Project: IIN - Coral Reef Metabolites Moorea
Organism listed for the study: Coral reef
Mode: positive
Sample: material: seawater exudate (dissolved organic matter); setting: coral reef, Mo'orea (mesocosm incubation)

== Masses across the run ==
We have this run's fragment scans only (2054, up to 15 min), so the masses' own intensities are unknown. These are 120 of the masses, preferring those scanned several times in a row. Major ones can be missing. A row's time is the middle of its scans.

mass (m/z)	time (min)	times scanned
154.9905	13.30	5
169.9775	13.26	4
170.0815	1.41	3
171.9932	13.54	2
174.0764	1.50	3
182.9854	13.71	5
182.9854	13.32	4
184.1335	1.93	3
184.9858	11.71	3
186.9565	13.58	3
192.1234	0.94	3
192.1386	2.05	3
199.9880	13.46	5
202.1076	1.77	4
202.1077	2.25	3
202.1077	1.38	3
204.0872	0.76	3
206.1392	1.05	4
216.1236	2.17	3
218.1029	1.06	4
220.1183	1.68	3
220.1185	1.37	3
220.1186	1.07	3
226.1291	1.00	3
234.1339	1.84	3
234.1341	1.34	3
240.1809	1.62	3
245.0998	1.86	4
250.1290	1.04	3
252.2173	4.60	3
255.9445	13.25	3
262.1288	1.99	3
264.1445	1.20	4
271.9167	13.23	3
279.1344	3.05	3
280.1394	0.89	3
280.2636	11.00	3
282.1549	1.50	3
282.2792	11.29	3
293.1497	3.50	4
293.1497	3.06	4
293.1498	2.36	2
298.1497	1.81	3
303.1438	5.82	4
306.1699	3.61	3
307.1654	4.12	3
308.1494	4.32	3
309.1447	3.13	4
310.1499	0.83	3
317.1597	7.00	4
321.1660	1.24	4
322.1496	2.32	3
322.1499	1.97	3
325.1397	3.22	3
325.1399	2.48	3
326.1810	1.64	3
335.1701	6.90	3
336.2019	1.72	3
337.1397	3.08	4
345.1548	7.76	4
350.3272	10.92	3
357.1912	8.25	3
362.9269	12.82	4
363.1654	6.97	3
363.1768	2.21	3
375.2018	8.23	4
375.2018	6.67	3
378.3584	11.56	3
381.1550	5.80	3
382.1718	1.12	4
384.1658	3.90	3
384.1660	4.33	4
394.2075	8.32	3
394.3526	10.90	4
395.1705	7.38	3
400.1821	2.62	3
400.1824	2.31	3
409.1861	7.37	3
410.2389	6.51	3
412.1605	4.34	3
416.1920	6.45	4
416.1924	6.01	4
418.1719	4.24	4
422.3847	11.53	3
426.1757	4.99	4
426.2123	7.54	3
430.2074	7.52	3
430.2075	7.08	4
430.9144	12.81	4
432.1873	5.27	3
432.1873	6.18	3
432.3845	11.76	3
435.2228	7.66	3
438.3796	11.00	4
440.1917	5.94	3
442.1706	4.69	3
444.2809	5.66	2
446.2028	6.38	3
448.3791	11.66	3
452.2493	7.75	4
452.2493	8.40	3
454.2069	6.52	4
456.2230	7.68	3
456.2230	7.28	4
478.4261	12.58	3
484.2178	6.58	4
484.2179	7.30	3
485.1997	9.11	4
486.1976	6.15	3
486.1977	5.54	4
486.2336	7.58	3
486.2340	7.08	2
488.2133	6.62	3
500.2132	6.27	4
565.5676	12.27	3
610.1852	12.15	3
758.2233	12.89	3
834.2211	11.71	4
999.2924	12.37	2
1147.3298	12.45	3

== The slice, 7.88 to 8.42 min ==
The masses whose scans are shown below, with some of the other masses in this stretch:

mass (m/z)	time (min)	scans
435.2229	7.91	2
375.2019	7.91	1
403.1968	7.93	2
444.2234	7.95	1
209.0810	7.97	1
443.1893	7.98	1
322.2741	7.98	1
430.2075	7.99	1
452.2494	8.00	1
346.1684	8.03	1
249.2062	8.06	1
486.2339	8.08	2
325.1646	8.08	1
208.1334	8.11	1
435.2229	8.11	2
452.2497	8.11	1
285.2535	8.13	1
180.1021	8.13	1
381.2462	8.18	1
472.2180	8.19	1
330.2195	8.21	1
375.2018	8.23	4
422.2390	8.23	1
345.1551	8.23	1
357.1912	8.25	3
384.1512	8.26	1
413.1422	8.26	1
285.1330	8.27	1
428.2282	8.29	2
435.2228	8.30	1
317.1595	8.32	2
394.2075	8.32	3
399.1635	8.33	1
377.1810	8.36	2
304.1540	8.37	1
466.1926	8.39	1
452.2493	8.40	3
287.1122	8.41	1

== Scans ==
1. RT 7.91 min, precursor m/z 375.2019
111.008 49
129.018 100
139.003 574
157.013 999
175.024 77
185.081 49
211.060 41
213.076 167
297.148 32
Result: C18H31O8+; most likely C18H30O8 as [M+H]+. No structure assigned. Estimated probability 0.87. Class: Carboxylic acids and derivatives.
Fragment ions: 213.076 C10H13O5+; 185.081 C9H13O4+; 175.024 C6H7O6+; 157.013 C6H5O5+; 129.018 C5H5O4+; 111.008 C5H3O3+

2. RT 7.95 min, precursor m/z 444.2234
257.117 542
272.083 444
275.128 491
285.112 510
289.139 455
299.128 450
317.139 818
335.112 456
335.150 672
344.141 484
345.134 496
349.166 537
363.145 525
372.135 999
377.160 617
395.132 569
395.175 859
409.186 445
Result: C21H34NO9+; most likely C21H30O9 as [M+NH4]+. No structure assigned. Estimated probability 0.97.
Fragment ions: 409.186 C21H29O8+; 377.160 C20H25O7+; 363.145 C19H23O7+; 349.166 C19H25O6+; 345.134 C19H21O6+; 335.150 C18H23O6+; 317.139 C18H21O5+; 299.128 C18H19O4+

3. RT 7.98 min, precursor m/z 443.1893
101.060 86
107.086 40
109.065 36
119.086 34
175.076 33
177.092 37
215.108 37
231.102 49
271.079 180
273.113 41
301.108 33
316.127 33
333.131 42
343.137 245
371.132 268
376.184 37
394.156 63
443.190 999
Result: Ion formula probably C19H32NaO10+. Another ion of the same compound would help confirm this. Estimated probability 0.76.
Fragment ions: 443.190 C19H32NaO10+ (precursor); 371.132 C15H24NaO9+; 343.137 C14H24NaO8+; 301.108 C17H17O5+; 273.113 C16H17O4+; 271.079 C10H16NaO7+; 231.102 C14H15O3+; 215.108 C14H15O2+; 177.092 C11H13O2+; 175.076 C11H11O2+; 119.086 C9H11+; 109.065 C7H9O+; 107.086 C8H11+; 101.060 C5H9O2+

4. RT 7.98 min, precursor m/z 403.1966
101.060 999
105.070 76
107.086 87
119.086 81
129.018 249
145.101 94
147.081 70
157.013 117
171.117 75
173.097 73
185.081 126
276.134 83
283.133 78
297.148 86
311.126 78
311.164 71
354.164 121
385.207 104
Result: Ion formula probably C19H31O9+. This scan alone may not settle the call. Estimated probability 0.87.
Fragment ions: 283.133 C18H19O3+; 185.081 C9H13O4+; 173.097 C12H13O+; 171.117 C13H15+; 157.013 C6H5O5+; 147.081 C10H11O+; 145.101 C11H13+; 129.018 C5H5O4+; 119.086 C9H11+; 107.086 C8H11+; 105.070 C8H9+; 101.060 C5H9O2+

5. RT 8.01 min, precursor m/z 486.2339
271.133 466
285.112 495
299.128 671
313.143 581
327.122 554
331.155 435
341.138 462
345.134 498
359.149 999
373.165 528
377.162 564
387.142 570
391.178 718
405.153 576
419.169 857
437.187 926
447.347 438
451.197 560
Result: C23H36NO10+; most likely C23H32O10 as [M+NH4]+. No structure assigned.

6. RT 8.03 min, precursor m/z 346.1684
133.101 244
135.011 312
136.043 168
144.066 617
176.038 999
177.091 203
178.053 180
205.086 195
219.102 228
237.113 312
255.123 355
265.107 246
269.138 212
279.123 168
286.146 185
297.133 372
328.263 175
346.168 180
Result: Losses from the precursor: C2H4O2 to 286.146. By mass alone: 144.066 C6H10NO3+, 133.101 C10H13+. Formula: undetermined. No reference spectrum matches.

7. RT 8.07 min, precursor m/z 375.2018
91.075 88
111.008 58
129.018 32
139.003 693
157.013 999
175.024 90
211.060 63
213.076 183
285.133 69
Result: C18H31O8+; most likely C18H30O8 as [M+H]+. No structure assigned. Estimated probability 0.89.
Fragment ions: 285.133 C14H21O6+; 213.076 C10H13O5+; 175.024 C6H7O6+; 157.013 C6H5O5+; 111.008 C5H3O3+; 91.075 C4H11O2+

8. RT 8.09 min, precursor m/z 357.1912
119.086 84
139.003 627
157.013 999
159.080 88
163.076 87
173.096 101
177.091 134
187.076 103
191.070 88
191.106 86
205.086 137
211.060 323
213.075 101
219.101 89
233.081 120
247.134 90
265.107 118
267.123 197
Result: Elutes with scan 7, and the two masses fit one molecule, C18H30O8, as [M+H]+ there and [M+H-H2O]+ here. The ion is then C18H29O7+.
Fragment ions: 267.123 C14H19O5+; 247.134 C15H19O3+; 213.075 C10H13O5+; 211.060 C10H11O5+; 191.106 C12H15O2+; 191.070 C11H11O3+; 187.076 C12H11O2+; 177.091 C11H13O2+; 173.096 C12H13O+; 163.076 C10H11O2+; 159.080 C11H11O+; 157.013 C6H5O5+; 119.086 C9H11+

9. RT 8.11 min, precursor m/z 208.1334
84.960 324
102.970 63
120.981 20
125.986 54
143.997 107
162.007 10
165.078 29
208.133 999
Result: Ion formula probably C12H18NO2+. The call may need more than this one scan.

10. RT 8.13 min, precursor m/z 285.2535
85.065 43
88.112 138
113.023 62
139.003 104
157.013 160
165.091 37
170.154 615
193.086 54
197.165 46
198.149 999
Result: Tentatively N,N'-dipentylhexanediamide, CCCCCNC(=O)CCCCC(=O)NCCCCC (C16H32N2O2, [M+H]+). Estimated probability 0.56. Class: Fatty Acyls.
Ranked candidates for C16H32N2O2 [M+H]+: N,N'-dipentylhexanediamide, CCCCCNC(=O)CCCCC(=O)NCCCCC (56%); N,N'-bis(3-methylbutyl)hexanediamide, CC(C)CCNC(=O)CCCCC(=O)NCCC(C)C (6%); other (38%)
Fragment ions: 198.149 C11H20NO2+; 197.165 C11H21N2O+; 170.154 C10H20NO+; 88.112 C5H14N+; 85.065 C5H9O+

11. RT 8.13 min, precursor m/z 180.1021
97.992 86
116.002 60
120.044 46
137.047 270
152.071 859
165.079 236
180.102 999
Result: Tentatively ethyl 4-(methylamino)benzoate, CCOC(=O)c1ccc(NC)cc1 (C10H13NO2, [M+H]+). Estimated probability 0.54. Class: Benzene and substituted derivatives.
Ranked candidates for C10H13NO2 [M+H]+: ethyl 4-(methylamino)benzoate, CCOC(=O)c1ccc(NC)cc1 (54%); other (46%)
Fragment ions: 180.102 C10H14NO2+ (precursor); 165.079 C9H11NO2+•; 152.071 C8H10NO2+; 137.047 C7H7NO2+•; 120.044 C7H6NO+

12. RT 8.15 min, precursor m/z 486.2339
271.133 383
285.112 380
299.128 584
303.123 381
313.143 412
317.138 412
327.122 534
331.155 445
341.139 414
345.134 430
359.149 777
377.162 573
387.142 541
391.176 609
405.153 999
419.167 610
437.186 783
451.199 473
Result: C23H36NO10+; most likely C23H32O10 as [M+NH4]+. No structure assigned.

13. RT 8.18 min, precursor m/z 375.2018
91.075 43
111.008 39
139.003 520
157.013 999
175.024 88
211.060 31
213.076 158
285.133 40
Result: C18H31O8+; most likely C18H30O8 as [M+H]+. No structure assigned. Estimated probability 0.87.
Fragment ions: 213.076 C10H13O5+; 175.024 C6H7O6+; 157.013 C6H5O5+; 91.075 C4H11O2+

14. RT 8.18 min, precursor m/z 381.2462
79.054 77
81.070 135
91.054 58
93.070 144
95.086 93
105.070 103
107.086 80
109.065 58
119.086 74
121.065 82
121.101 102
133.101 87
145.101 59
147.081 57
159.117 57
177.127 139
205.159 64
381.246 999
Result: Candidate ion formulas, none certain: C22H37O3S+, score 0.54. Under C22H37O3S+: assigned product ions: 205.159 C14H21O+, 177.127 C12H17O+, 159.117 C12H15+, 147.081 C10H11O+, 145.101 C11H13+, 133.101 C10H13+, 121.101 C9H13+, 121.065 C8H9O+, 119.086 C9H11+, 109.065 C7H9O+, 107.086 C8H11+, 105.070 C8H9+, 95.086 C7H11+, 93.070 C7H9+, 91.054 C7H7+, 81.070 C6H9+, 79.054 C6H7+. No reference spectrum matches.

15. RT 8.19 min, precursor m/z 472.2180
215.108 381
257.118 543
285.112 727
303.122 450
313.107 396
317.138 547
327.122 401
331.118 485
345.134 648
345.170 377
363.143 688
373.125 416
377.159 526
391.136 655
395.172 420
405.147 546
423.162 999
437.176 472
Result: C22H34NO10+; most likely C22H30O10 as [M+NH4]+. No structure assigned.

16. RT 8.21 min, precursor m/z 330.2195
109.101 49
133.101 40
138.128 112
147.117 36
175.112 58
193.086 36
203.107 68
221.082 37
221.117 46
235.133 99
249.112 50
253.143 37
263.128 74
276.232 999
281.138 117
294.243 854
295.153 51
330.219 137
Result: Losses from the precursor: HCl to 294.243. By mass alone: 138.128 C9H16N+. Formula: undetermined. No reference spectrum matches.

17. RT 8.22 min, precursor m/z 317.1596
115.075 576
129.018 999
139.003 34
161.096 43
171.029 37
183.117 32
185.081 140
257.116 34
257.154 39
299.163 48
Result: Ion formula probably C15H25O7+. Estimated probability 0.85.
Fragment ions: 185.081 C9H13O4+; 161.096 C11H13O+; 129.018 C5H5O4+; 115.075 C6H11O2+

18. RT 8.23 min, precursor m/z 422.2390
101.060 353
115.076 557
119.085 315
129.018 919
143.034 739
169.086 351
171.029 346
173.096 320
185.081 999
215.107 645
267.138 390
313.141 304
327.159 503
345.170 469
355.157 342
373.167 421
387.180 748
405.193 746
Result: Ion formula probably C19H36NO9+. Estimated probability 0.53.
Fragment ions: 215.107 C14H15O2+; 185.081 C9H13O4+; 173.096 C12H13O+; 171.029 C7H7O5+; 169.086 C9H13O3+; 143.034 C6H7O4+; 129.018 C5H5O4+; 119.085 C9H11+; 115.076 C6H11O2+; 101.060 C5H9O2+

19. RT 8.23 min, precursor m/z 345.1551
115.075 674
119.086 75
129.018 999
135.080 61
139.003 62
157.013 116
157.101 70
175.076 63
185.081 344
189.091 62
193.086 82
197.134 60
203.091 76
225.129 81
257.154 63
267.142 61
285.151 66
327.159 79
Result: Ion formula probably C16H25O8+. Estimated probability 0.56.
Fragment ions: 203.091 C9H15O5+; 197.134 C15H17+; 193.086 C11H13O3+; 189.091 C12H13O2+; 185.081 C9H13O4+; 175.076 C11H11O2+; 157.101 C12H13+; 157.013 C6H5O5+; 135.080 C9H11O+; 129.018 C5H5O4+; 119.086 C9H11+; 115.075 C6H11O2+

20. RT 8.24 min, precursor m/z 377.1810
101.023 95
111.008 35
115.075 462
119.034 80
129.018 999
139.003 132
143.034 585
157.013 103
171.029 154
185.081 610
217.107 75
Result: Tentatively CCCCOC(=O)CC(O)(CC(=O)OCCCC)C(=O)OCC(=O)OC or a related isomer (C17H28O9, [M+H]+). Estimated probability 0.52.
Fragment ions: 217.107 C10H17O5+; 185.081 C9H13O4+; 171.029 C7H7O5+; 157.013 C6H5O5+; 143.034 C6H7O4+; 129.018 C5H5O4+; 119.034 C4H7O4+; 115.075 C6H11O2+; 101.023 C4H5O3+

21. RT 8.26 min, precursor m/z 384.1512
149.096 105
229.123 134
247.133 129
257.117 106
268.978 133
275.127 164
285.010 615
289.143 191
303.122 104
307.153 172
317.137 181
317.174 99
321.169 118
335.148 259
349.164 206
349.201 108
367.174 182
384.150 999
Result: Likely siloxane background ion. This scan alone may not settle the call. Estimated probability 0.93.

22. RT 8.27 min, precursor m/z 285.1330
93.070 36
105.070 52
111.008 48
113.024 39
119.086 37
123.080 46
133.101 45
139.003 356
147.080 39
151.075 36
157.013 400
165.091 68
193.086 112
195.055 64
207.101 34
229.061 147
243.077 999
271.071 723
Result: Ion formula probably C14H21O6+. This scan alone may not settle the call.

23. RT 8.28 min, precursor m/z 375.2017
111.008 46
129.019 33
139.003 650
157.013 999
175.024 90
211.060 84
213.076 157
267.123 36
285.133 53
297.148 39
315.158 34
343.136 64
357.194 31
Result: C18H31O8+; most likely C18H30O8 as [M+H]+. No structure assigned. Estimated probability 0.87. Class: Carboxylic acids and derivatives.
Fragment ions: 285.133 C14H21O6+; 213.076 C10H13O5+; 175.024 C6H7O6+; 157.013 C6H5O5+; 111.008 C5H3O3+

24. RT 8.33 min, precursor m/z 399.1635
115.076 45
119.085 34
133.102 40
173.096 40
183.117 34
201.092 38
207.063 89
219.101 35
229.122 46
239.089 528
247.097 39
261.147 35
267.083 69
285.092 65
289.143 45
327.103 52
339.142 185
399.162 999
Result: Comes out with scan 20, and together they fit one molecule, C17H28O9, as [M+H]+ there and [M+Na]+ here. From this scan alone: Losses from the precursor: C2H4O2 to 339.142. By mass alone: 133.102 C10H13+, 119.085 C9H11+, 115.076 C6H11O2+. Candidate ion formulas, none certain: C17H28NaO9+, score 0.11. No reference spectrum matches.

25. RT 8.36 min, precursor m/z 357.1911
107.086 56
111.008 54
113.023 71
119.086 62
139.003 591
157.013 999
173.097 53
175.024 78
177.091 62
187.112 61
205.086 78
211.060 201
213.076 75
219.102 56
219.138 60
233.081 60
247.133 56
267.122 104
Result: This mass peaks at the same time as that of scan 7, and the two masses fit one molecule, C18H30O8, as [M+H]+ there and [M+H-H2O]+ here. So this ion is probably C18H29O7+.
Fragment ions: 267.122 C14H19O5+; 247.133 C15H19O3+; 219.138 C14H19O2+; 213.076 C10H13O5+; 211.060 C10H11O5+; 187.112 C13H15O+; 177.091 C11H13O2+; 175.024 C6H7O6+; 173.097 C12H13O+; 157.013 C6H5O5+; 119.086 C9H11+; 113.023 C5H5O3+; 111.008 C5H3O3+; 107.086 C8H11+

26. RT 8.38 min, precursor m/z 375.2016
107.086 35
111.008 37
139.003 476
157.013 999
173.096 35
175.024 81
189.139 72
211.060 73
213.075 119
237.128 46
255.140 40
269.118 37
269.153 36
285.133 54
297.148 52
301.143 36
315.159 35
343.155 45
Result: C18H31O8+; most likely C18H30O8 as [M+H]+. No structure assigned. Estimated probability 0.84.
Fragment ions: 285.133 C14H21O6+; 213.075 C10H13O5+; 175.024 C6H7O6+; 157.013 C6H5O5+

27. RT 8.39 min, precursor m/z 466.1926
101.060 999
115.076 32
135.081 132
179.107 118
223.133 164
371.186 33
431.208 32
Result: Ion formula probably C19H32NO12+. Estimated probability 0.54.
Fragment ions: 223.133 C13H19O3+; 179.107 C11H15O2+; 135.081 C9H11O+; 101.060 C5H9O2+

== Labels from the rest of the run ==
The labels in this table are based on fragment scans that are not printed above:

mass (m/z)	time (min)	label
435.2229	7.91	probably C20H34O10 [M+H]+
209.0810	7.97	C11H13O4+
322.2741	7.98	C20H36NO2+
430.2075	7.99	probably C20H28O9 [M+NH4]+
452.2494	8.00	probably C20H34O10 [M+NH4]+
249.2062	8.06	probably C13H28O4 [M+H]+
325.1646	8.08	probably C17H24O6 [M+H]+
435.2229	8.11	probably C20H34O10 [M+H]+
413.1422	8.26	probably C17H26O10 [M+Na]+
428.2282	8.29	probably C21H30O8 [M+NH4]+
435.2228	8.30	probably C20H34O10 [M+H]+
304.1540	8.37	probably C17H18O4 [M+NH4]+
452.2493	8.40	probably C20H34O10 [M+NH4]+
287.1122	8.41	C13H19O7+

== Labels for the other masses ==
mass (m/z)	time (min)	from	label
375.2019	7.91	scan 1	probably C18H30O8 [M+H]+
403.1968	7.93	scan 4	tentatively C19H31O9+
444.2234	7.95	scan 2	probably C21H30O9 [M+NH4]+
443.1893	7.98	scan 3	tentatively C19H32NaO10+
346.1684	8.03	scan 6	no label
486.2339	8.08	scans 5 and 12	probably C23H32O10 [M+NH4]+
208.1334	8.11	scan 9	tentatively C12H18NO2+
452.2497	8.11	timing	probably [M+NH4]+ of the molecule that gives 435.2229 (C20H34O10)
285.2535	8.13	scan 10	tentatively N,N'-dipentylhexanediamide, C16H32N2O2 [M+H]+, usually a lab contaminant
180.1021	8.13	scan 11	tentatively ethyl 4-(methylamino)benzoate, C10H13NO2 [M+H]+
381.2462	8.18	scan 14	no label
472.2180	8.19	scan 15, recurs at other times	probably C22H30O10 [M+NH4]+ (perhaps background, or a peak's tail)
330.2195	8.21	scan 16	no label
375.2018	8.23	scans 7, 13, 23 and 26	probably C18H30O8 [M+H]+
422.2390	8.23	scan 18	tentatively C19H36NO9+
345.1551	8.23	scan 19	tentatively C16H25O8+
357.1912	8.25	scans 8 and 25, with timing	probably [M+H-H2O]+ of the molecule that gives 375.2018 (C18H30O8)
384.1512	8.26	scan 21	probably a siloxane background ion
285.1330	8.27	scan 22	tentatively C14H21O6+
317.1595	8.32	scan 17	tentatively C15H25O7+
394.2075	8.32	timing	probably [M+NH4]+ of the molecule that gives 377.1810 (tentatively CCCCOC(=O)CC(O)(CC(=O)OCCCC)C(=O)OCC(=O)OC or an isomer)
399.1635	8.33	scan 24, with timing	probably [M+Na]+ of the molecule that gives 377.1810 (tentatively CCCCOC(=O)CC(O)(CC(=O)OCCCC)C(=O)OCC(=O)OC or an isomer)
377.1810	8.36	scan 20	tentatively CCCCOC(=O)CC(O)(CC(=O)OCCCC)C(=O)OCC(=O)OC or an isomer, C17H28O9 [M+H]+
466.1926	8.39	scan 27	tentatively C19H32NO12+

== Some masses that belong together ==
- At 8.11 min, 2 masses probably come from one molecule, C20H34O10: 435.2229 [M+H]+ and 452.2497 [M+NH4]+.
- At 8.23 min, 2 masses probably come from one molecule, C18H30O8: 375.2018 [M+H]+ and 357.1912 [M+H-H2O]+.
- At 8.36 min, 3 masses probably come from one molecule, tentatively CCCCOC(=O)CC(O)(CC(=O)OCCCC)C(=O)OCC(=O)OC or an isomer (C17H28O9): 377.1810 [M+H]+, 399.1635 [M+Na]+ and 394.2075 [M+NH4]+.